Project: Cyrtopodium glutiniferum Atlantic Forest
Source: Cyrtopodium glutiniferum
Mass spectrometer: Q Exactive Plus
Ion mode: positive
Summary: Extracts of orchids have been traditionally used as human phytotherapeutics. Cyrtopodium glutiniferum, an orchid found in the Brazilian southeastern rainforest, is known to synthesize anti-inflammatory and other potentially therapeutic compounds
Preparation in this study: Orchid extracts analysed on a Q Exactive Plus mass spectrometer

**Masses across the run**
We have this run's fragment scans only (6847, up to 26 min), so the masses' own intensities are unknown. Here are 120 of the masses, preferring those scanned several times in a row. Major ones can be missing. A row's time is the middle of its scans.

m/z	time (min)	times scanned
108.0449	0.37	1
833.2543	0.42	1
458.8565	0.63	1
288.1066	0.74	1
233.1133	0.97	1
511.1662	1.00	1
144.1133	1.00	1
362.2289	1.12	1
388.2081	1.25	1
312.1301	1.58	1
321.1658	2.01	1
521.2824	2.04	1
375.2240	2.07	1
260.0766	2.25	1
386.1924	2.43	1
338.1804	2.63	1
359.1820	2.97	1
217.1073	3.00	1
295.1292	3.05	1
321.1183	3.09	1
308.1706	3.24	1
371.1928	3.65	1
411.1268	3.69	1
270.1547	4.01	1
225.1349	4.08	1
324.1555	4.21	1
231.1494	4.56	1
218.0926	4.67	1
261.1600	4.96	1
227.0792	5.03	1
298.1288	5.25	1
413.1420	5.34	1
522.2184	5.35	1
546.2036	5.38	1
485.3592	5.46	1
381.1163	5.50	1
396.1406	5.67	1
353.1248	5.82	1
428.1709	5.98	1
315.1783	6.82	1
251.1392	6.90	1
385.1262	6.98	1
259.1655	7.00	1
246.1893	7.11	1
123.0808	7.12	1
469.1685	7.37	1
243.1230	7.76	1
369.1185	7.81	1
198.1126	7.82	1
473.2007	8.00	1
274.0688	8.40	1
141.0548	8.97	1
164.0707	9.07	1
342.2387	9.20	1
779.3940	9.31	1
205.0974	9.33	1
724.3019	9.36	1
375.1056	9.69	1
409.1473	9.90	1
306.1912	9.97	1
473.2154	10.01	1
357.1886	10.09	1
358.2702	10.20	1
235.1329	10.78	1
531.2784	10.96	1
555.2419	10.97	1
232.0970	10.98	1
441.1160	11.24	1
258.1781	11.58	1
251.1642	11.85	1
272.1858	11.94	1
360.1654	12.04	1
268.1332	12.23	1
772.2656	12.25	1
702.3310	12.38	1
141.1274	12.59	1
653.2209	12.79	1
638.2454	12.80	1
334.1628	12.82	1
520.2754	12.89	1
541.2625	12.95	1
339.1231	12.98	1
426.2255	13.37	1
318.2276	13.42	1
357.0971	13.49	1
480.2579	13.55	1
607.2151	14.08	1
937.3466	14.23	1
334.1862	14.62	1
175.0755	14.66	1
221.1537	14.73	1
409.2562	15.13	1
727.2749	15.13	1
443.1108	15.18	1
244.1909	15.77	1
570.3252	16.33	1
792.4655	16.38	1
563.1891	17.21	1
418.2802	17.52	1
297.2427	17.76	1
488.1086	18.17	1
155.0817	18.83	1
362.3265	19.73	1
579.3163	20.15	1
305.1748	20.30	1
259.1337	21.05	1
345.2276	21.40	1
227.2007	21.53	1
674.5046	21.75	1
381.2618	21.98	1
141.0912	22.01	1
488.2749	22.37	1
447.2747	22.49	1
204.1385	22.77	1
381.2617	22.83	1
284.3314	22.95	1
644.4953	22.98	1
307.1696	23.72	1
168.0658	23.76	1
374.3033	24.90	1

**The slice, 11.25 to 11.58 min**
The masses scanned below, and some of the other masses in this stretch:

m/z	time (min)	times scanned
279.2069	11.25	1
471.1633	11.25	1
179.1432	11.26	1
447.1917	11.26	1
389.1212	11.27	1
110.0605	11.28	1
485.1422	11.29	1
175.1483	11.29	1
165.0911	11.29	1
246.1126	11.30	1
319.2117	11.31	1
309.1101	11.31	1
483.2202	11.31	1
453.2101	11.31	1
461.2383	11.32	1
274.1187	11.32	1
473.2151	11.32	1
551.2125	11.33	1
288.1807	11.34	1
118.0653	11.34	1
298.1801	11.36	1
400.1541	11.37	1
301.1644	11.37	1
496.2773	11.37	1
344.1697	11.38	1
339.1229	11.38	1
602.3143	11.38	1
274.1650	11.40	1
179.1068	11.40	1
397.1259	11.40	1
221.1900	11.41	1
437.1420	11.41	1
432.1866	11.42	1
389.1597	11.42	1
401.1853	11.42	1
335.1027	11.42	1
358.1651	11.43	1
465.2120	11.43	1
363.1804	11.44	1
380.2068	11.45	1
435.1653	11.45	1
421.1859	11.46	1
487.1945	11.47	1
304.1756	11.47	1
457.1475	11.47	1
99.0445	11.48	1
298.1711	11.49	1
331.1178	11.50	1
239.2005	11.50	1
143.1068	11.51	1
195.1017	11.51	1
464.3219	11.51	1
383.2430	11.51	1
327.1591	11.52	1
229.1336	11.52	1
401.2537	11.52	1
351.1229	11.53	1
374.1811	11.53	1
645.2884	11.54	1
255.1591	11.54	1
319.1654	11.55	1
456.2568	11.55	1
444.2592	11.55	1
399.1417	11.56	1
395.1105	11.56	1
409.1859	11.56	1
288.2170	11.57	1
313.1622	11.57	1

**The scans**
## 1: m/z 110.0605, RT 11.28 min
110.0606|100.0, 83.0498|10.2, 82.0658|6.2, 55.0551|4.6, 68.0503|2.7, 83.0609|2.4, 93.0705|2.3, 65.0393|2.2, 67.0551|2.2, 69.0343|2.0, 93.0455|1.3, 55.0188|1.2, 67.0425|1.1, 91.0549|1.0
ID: Ion C6H8NO+, likely [M+H]+ of C6H7NO; structure open. (p = 0.70).
Peaks: 55.0188: C3H3O+ loss of C3H5N; 55.0551: C4H7+ loss of C2HNO; 65.0393: C5H5+ loss of CH3NO; 67.0551: C5H7+ loss of HNCO; 68.0503: C4H6N+ loss of C2H2O; 69.0343: C4H5O+ loss of C2H3N; 82.0658: C5H8N+ loss of CO; 83.0498: C5H7O+ loss of HCN; 110.0606: precursor

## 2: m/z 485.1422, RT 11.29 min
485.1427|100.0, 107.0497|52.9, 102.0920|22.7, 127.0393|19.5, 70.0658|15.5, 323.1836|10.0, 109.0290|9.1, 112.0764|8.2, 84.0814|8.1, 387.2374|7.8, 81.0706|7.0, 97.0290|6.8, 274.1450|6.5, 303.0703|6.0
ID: Small ions: 127.0393 C6H7O3+, 112.0764 C6H10NO+, 109.0290 C6H5O2+, 107.0497 C7H7O+, 102.0920 C5H12NO+, 97.0290 C5H5O2+, 84.0814 C5H10N+, 81.0706 C6H9+, 70.0658 C4H8N+. No formula scored well. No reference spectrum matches.

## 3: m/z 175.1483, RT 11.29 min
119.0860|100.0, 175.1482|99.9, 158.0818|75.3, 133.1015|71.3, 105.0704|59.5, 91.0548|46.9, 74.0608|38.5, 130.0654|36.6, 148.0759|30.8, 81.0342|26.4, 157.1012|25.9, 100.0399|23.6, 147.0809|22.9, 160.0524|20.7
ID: Precursor loses C3H6 to 133.1015, C4H8 to 119.0860. Small ions: 133.1015 C10H13+, 119.0860 C9H11+, 105.0704 C8H9+, 91.0548 C7H7+. No formula scored well. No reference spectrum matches.

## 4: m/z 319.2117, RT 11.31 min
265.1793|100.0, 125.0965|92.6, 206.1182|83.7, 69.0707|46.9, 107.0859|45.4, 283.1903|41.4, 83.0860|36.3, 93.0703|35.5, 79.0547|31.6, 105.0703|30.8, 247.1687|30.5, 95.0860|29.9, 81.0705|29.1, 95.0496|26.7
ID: Ion C16H31O6+, likely [M+H]+ of C16H30O6; structure open. (p = 0.97).
Peaks: 69.0707: C5H9+; 79.0547: C6H7+; 81.0705: C6H9+; 83.0860: C6H11+; 93.0703: C7H9+; 95.0496: C6H7O+; 95.0860: C7H11+; 105.0703: C8H9+; 107.0859: C8H11+; 125.0965: C8H13O+

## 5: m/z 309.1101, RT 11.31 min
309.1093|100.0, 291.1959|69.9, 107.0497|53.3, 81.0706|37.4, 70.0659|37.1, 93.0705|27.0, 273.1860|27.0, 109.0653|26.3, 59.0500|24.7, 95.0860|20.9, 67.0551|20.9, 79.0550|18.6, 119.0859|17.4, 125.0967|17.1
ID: Small ions: 125.0967 C8H13O+, 119.0859 C9H11+, 109.0653 C7H9O+, 107.0497 C7H7O+, 95.0860 C7H11+, 93.0705 C7H9+, 81.0706 C6H9+, 79.0550 C6H7+, 70.0659 C4H8N+. No formula scored well. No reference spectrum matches.

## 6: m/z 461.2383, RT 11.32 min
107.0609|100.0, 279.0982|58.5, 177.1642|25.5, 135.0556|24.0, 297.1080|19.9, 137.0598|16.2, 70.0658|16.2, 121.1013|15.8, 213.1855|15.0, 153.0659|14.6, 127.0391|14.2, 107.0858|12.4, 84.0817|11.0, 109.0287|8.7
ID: Small ions: 135.0556 C7H7N2O+, 127.0391 C6H7O3+, 121.1013 C9H13+, 109.0287 C6H5O2+, 107.0858 C8H11+, 107.0609 C6H7N2+, 70.0658 C4H8N+. No formula scored well. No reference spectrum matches.

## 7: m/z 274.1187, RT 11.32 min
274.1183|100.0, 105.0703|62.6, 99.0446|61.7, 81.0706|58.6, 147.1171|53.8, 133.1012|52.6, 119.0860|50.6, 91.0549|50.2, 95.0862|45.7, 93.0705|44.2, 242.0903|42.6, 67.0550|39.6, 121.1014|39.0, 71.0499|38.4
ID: Ranked ion formulas (unconfirmed): C14H16N3O3+ 0.85. If right, neutral C14H15N3O3, [M+H]+. If C14H16N3O3+: assigned ions: 147.1171 C11H15+, 133.1012 C10H13+, 121.1014 C9H13+, 119.0860 C9H11+, 105.0703 C8H9+, 99.0446 C5H7O2+, 95.0862 C7H11+, 93.0705 C7H9+, 91.0549 C7H7+, 81.0706 C6H9+, 71.0499 C4H7O+, 67.0550 C5H7+. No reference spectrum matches.

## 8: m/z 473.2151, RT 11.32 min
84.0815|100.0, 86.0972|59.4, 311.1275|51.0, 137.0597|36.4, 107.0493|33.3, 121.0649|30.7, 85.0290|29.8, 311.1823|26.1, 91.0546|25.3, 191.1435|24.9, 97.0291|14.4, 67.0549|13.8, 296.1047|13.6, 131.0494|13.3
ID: Small ions: 131.0494 C9H7O+, 121.0649 C8H9O+, 107.0493 C7H7O+, 97.0291 C5H5O2+, 91.0546 C7H7+, 86.0972 C5H12N+, 85.0290 C4H5O2+, 84.0815 C5H10N+, 67.0549 C5H7+. No formula scored well. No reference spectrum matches.

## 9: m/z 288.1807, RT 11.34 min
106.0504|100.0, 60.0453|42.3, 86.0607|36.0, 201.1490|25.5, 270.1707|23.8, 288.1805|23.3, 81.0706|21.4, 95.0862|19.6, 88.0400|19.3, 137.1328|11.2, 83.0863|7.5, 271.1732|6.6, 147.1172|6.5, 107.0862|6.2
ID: Ion C14H26NO5+, likely [M+H]+ of C14H25NO5; structure open. (p = 0.82).
Peaks: 60.0453: C2H6NO+; 81.0706: C6H9+; 83.0863: C6H11+; 86.0607: C4H8NO+; 88.0400: C3H6NO2+; 95.0862: C7H11+; 106.0504: C3H8NO3+; 107.0862: C8H11+; 137.1328: C10H17+; 147.1172: C11H15+; 201.1490: C11H21O3+ loss of C3H5NO2; 270.1707: C14H24NO4+ loss of H2O; 288.1805: precursor

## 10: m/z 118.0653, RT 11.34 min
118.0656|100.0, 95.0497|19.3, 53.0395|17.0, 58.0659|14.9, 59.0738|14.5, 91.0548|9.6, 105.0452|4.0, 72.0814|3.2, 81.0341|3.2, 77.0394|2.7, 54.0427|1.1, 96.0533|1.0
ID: Ion formula C8H8N+; adduct and structure open.

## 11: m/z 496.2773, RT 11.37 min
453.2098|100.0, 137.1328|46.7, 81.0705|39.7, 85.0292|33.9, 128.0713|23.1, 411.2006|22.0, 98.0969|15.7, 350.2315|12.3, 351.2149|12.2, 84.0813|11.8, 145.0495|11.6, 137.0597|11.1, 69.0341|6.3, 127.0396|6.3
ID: Best ion formula, uncertain: C22H42NO11+. A better scan would help confirm this. (p = 0.73).
Peaks: 69.0341: C4H5O+; 81.0705: C6H9+; 85.0292: C4H5O2+; 127.0396: C6H7O3+; 137.0597: C8H9O2+; 137.1328: C10H17+; 145.0495: C6H9O4+

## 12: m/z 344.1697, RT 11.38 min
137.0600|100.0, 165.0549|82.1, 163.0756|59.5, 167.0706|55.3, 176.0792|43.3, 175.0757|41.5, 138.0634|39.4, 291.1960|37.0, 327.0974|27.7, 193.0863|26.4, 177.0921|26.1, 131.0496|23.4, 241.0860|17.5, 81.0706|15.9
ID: Small ions: 81.0706 C6H9+. Ranked ion formulas (unconfirmed): C16H26NO7+ 0.28. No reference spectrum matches.

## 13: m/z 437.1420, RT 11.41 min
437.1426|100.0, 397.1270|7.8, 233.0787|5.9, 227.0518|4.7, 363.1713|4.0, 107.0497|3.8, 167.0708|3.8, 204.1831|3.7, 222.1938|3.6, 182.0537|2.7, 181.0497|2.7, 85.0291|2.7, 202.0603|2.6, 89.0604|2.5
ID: Small ions: 107.0497 C7H7O+, 89.0604 C4H9O2+, 85.0291 C4H5O2+. No formula scored well. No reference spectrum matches.

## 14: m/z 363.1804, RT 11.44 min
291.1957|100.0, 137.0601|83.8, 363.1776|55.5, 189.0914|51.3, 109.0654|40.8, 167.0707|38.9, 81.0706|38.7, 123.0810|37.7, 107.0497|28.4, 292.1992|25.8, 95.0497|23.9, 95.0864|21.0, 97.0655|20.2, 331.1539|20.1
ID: Small ions: 123.0810 C8H11O+, 109.0654 C7H9O+, 107.0497 C7H7O+, 97.0655 C6H9O+, 95.0497 C6H7O+, 81.0706 C6H9+. No formula scored well. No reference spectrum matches.

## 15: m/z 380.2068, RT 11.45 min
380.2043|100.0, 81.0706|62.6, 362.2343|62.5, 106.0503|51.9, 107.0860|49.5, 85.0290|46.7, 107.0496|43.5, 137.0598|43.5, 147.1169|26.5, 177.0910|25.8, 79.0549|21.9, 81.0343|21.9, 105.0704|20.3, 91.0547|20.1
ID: Small ions: 107.0860 C8H11+, 107.0496 C7H7O+, 106.0503 C3H8NO3+, 105.0704 C8H9+, 91.0547 C7H7+, 85.0290 C4H5O2+, 81.0706 C6H9+, 81.0343 C5H5O+, 79.0549 C6H7+. No formula scored well. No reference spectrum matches.

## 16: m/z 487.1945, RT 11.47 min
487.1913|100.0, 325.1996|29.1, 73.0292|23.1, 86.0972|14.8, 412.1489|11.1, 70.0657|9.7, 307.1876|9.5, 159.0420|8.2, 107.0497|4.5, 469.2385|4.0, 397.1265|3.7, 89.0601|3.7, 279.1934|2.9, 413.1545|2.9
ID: Small ions: 107.0497 C7H7O+, 89.0601 C4H9O2+, 86.0972 C5H12N+, 73.0292 C3H5O2+, 70.0657 C4H8N+. No formula scored well. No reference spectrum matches.

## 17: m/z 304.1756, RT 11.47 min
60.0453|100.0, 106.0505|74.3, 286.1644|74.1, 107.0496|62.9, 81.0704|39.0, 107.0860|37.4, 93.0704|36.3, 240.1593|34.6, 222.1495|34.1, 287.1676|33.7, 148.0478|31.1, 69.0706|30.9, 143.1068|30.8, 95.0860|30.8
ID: Ion C14H26NO6+, likely [M+H]+ of C14H25NO6; structure open. (p = 0.95).
Possible structures for C14H25NO6 [M+H]+ (probability): O=C(O)CCCCCCCCCC(=O)NC(CO)C(=O)O (in silico): 0.21; something else: 0.79
Peaks: 60.0453: C2H6NO+; 69.0706: C5H9+; 81.0704: C6H9+; 93.0704: C7H9+; 95.0860: C7H11+; 106.0505: C3H8NO3+; 107.0496: C7H7O+; 107.0860: C8H11+; 143.1068: C8H15O2+; 222.1495: C13H20NO2+

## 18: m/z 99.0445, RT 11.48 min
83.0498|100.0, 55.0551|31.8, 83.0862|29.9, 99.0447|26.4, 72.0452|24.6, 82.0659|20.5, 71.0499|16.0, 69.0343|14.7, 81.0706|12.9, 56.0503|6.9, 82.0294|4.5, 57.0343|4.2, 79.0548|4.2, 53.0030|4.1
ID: Ion C5H7O2+, likely [M+H]+ of C5H6O2; structure open.

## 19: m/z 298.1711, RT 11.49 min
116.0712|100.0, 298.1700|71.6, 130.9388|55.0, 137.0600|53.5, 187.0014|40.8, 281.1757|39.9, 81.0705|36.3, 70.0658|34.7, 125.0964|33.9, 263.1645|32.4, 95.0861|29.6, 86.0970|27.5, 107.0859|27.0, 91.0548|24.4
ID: Small ions: 95.0861 C7H11+, 91.0548 C7H7+, 86.0970 C5H12N+, 81.0705 C6H9+, 70.0658 C4H8N+. No formula scored well. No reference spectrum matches.

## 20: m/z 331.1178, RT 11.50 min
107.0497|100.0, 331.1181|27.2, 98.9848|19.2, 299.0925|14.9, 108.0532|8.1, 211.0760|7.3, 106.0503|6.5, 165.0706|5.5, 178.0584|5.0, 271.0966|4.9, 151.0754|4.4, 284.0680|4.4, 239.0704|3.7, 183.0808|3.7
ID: Ion C18H19O6+, likely [M+H]+ of C18H18O6; structure open. A better scan would help confirm this. (p = 0.72).
Peaks: 107.0497: C7H7O+; 151.0754: C9H11O2+; 165.0706: C13H9+; 211.0760: C14H11O2+; 299.0925: C17H15O5+ loss of CH4O; 331.1181: precursor

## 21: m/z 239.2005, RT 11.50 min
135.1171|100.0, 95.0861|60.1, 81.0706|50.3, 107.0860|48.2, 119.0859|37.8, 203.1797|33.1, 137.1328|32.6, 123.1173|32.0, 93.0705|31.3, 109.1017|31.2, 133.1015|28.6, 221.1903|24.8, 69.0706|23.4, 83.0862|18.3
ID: Ion formula C15H27O2+; adduct and structure open. (p = 1.00).
Peaks: 69.0706: C5H9+; 81.0706: C6H9+; 83.0862: C6H11+; 93.0705: C7H9+; 95.0861: C7H11+; 107.0860: C8H11+; 109.1017: C8H13+; 119.0859: C9H11+; 123.1173: C9H15+; 135.1171: C10H15+; 137.1328: C10H17+; 203.1797: C15H23+ loss of 2 H2O; 221.1903: C15H25O+ loss of H2O

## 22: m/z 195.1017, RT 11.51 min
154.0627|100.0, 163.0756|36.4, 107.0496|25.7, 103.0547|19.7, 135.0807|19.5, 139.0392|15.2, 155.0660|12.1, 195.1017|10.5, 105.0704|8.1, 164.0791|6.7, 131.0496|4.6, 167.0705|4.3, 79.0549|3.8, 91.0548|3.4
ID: Level 2: 4-Allyl-2,6-dimethoxyphenol | C11H14O3 | [M+H]+ | C=CCc1cc(OC)c(O)c(OC)c1. (Phenols).
Peaks: 79.0549: C6H7+; 91.0548: C7H7+ benzyl/tropylium; 103.0547: C8H7+ loss of C3H8O3; 105.0704: C8H9+ loss of C3H6O3; 107.0496: C7H7O+ hydroxybenzyl; 131.0496: C9H7O+; 135.0807: C9H11O+ loss of C2H4O2; 139.0392: C7H7O3+ loss of C4H8; 154.0627: C8H10O3+•; 163.0756: C10H11O2+ loss of CH4O; 167.0705: C9H11O3+ loss of C2H4; 195.1017: precursor

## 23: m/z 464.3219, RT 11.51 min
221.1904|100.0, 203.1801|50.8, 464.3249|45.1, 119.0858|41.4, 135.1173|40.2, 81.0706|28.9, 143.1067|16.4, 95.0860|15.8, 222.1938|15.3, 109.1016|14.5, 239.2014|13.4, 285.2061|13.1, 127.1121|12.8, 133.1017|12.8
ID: Ion C23H46NO8+, likely [M+NH4]+ of C23H42O8; structure open. (p = 0.95).
Peaks: 81.0706: C6H9+; 95.0860: C7H11+; 109.1016: C8H13+; 119.0858: C9H11+; 127.1121: C8H15O+; 133.1017: C10H13+; 135.1173: C10H15+; 143.1067: C8H15O2+; 203.1801: C15H23+; 221.1904: C15H25O+; 239.2014: C15H27O2+; 464.3249: precursor

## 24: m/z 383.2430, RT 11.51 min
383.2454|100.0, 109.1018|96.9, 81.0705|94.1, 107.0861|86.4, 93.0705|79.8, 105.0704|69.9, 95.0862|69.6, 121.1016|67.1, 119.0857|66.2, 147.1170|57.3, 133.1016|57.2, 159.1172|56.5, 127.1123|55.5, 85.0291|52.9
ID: Level 3: related to the [M+H]+ ion of a known compound, COC1OC(O)C2(CCC3(O2)C(C)CC2OC(=O)C4(C)CCCC3(C)C24)C1O, with +H2 -O (-13.9793 Da). (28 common, 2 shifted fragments) So [M+H]+ of C21H34O6. Treat the relationship as a lead only.
Peaks: 81.0705: C6H9+; 93.0705: C7H9+; 95.0862: C7H11+; 105.0704: C8H9+; 107.0861: C8H11+; 109.1018: C8H13+; 119.0857: C9H11+; 121.1016: C9H13+; 133.1016: C10H13+; 147.1170: C11H15+; 159.1172: C12H15+; 383.2454: precursor

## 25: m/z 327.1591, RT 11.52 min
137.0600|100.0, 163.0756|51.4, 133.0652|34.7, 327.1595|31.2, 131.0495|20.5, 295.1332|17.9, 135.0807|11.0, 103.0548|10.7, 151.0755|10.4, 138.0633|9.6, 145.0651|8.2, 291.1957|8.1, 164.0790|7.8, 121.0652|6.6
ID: Ion formula C20H23O4+; adduct and structure open. (p = 1.00).
Peaks: 103.0548: C8H7+; 121.0652: C8H9O+; 131.0495: C9H7O+; 133.0652: C9H9O+; 135.0807: C9H11O+; 137.0600: C8H9O2+; 145.0651: C10H9O+; 151.0755: C9H11O2+; 163.0756: C10H11O2+; 295.1332: C19H19O3+ loss of CH4O; 327.1595: precursor

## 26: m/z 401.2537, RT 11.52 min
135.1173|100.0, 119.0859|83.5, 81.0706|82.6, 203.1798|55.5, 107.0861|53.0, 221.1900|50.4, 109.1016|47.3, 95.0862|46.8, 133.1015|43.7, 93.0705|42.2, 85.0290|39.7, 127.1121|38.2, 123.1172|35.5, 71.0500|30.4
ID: Ion C21H37O7+, likely [M+H]+ of C21H36O7; structure open. (p = 0.75).
Peaks: 71.0500: C4H7O+; 81.0706: C6H9+; 85.0290: C4H5O2+; 93.0705: C7H9+; 95.0862: C7H11+; 107.0861: C8H11+; 109.1016: C8H13+; 119.0859: C9H11+; 123.1172: C9H15+; 127.1121: C8H15O+; 133.1015: C10H13+; 135.1173: C10H15+; 203.1798: C15H23+; 221.1900: C15H25O+

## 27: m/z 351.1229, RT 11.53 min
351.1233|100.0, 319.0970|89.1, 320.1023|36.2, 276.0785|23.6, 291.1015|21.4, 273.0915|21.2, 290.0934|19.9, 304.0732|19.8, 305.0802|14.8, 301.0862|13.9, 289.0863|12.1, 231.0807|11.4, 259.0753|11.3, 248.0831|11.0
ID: Ion formula C21H19O5+; adduct and structure open. (p = 1.00).
Peaks: 231.0807: C17H11O+; 273.0915: C19H13O2+ loss of C2H6O3; 276.0785: C18H12O3+•; 289.0863: C19H13O3+ loss of C2H6O2; 301.0862: C20H13O3+; 319.0970: C20H15O4+ loss of CH4O; 351.1233: precursor

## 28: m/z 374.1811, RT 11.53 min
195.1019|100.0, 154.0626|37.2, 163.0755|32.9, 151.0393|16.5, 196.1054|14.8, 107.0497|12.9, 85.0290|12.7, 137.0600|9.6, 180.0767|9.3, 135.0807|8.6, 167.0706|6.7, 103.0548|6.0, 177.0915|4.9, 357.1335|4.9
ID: Ion C17H28NO8+, likely [M+NH4]+ of C17H24O8; structure open. (p = 0.99).
Peaks: 85.0290: C4H5O2+; 103.0548: C8H7+; 107.0497: C7H7O+; 135.0807: C9H11O+; 137.0600: C8H9O2+; 151.0393: C8H7O3+; 154.0626: C8H10O3+•; 163.0755: C10H11O2+; 167.0706: C9H11O3+; 177.0915: C11H13O2+; 195.1019: C11H15O3+

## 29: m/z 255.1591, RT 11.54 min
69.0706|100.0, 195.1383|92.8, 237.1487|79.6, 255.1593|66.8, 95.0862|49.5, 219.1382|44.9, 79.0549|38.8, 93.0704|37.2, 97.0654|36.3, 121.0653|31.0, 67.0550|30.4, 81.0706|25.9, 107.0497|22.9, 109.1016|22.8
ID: Ion formula C14H23O4+; adduct and structure open. (p = 0.99).
Peaks: 67.0550: C5H7+; 69.0706: C5H9+; 79.0549: C6H7+; 81.0706: C6H9+; 93.0704: C7H9+; 95.0862: C7H11+; 97.0654: C6H9O+; 107.0497: C7H7O+; 109.1016: C8H13+; 121.0653: C8H9O+; 195.1383: C12H19O2+ loss of C2H4O2; 219.1382: C14H19O2+ loss of 2 H2O; 237.1487: C14H21O3+ loss of H2O; 255.1593: precursor

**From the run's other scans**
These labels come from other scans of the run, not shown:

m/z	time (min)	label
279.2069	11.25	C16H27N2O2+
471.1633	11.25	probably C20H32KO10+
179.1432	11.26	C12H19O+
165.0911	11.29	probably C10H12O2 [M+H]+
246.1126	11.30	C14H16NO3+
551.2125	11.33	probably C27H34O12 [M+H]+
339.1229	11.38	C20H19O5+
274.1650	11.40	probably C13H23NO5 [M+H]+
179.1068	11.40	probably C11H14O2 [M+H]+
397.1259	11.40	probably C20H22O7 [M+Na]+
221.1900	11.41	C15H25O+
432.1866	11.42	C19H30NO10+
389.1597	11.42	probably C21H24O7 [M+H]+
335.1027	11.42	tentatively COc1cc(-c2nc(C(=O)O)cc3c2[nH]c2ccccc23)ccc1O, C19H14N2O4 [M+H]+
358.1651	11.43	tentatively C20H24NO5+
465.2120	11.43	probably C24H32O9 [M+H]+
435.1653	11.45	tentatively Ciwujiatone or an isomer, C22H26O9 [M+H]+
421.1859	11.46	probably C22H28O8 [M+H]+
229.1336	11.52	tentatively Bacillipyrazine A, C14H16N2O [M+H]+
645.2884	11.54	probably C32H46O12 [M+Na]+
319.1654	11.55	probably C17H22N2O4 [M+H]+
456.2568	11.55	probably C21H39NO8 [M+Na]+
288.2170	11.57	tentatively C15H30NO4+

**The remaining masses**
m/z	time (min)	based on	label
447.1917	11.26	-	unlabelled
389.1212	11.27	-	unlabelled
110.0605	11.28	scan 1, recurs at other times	probably C6H7NO [M+H]+ (perhaps background, or a peak's tail)
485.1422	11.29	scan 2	unlabelled
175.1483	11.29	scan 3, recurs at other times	unlabelled (perhaps background, or a peak's tail)
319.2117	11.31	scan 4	probably C16H30O6 [M+H]+
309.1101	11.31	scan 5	unlabelled
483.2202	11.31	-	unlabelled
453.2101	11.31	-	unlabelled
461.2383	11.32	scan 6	unlabelled
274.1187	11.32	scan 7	unlabelled
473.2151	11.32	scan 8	unlabelled
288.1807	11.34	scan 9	probably C14H25NO5 [M+H]+
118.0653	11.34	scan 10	probably C8H8N+
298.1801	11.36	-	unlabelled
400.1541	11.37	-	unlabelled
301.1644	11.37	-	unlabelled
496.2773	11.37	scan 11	tentatively C22H42NO11+
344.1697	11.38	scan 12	unlabelled
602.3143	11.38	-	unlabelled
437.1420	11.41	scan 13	unlabelled
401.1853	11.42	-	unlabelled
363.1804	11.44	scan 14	unlabelled
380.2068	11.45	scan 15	unlabelled
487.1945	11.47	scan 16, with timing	probably [M+Na]+ of the molecule that gives 465.2120 (C24H32O9)
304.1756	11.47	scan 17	probably C14H25NO6 [M+H]+
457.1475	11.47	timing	probably [M+Na]+ of the molecule that gives 435.1653 (tentatively Ciwujiatone or an isomer)
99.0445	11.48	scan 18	probably C5H6O2 [M+H]+
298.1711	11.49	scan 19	unlabelled
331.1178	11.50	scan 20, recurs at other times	probably C18H18O6 [M+H]+ (perhaps background, or a peak's tail)
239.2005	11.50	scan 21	C15H27O2+
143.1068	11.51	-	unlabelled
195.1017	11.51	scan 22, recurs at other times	putatively 4-Allyl-2,6-dimethoxyphenol, C11H14O3 [M+H]+ (perhaps background, or a peak's tail)
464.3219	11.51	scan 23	probably C23H42O8 [M+NH4]+
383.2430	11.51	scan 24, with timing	probably [M+H-H2O]+ of the molecule that gives 401.2537 (C21H36O7)
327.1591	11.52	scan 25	C20H23O4+
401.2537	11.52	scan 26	probably C21H36O7 [M+H]+
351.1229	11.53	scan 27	C21H19O5+
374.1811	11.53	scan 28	probably C17H24O8 [M+NH4]+
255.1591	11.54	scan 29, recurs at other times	C14H23O4+ (perhaps background, or a peak's tail)
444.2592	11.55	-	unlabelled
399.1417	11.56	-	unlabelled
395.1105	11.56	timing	probably [M+K]+ of the molecule that gives 374.1811 (C17H24O8)
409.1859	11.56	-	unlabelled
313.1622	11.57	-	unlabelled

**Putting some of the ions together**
- At 11.43 min, 2 masses probably come from one molecule, C24H32O9: 465.2120 [M+H]+ and 487.1945 [M+Na]+.
- At 11.45 min, 2 masses probably come from one molecule, tentatively Ciwujiatone or an isomer (C22H26O9): 435.1653 [M+H]+ and 457.1475 [M+Na]+.
- At 11.52 min, 2 masses probably come from one molecule, C21H36O7: 401.2537 [M+H]+ and 383.2430 [M+H-H2O]+.
- At 11.53 min, 2 masses probably come from one molecule, C17H24O8: 374.1811 [M+NH4]+ and 395.1105 [M+K]+.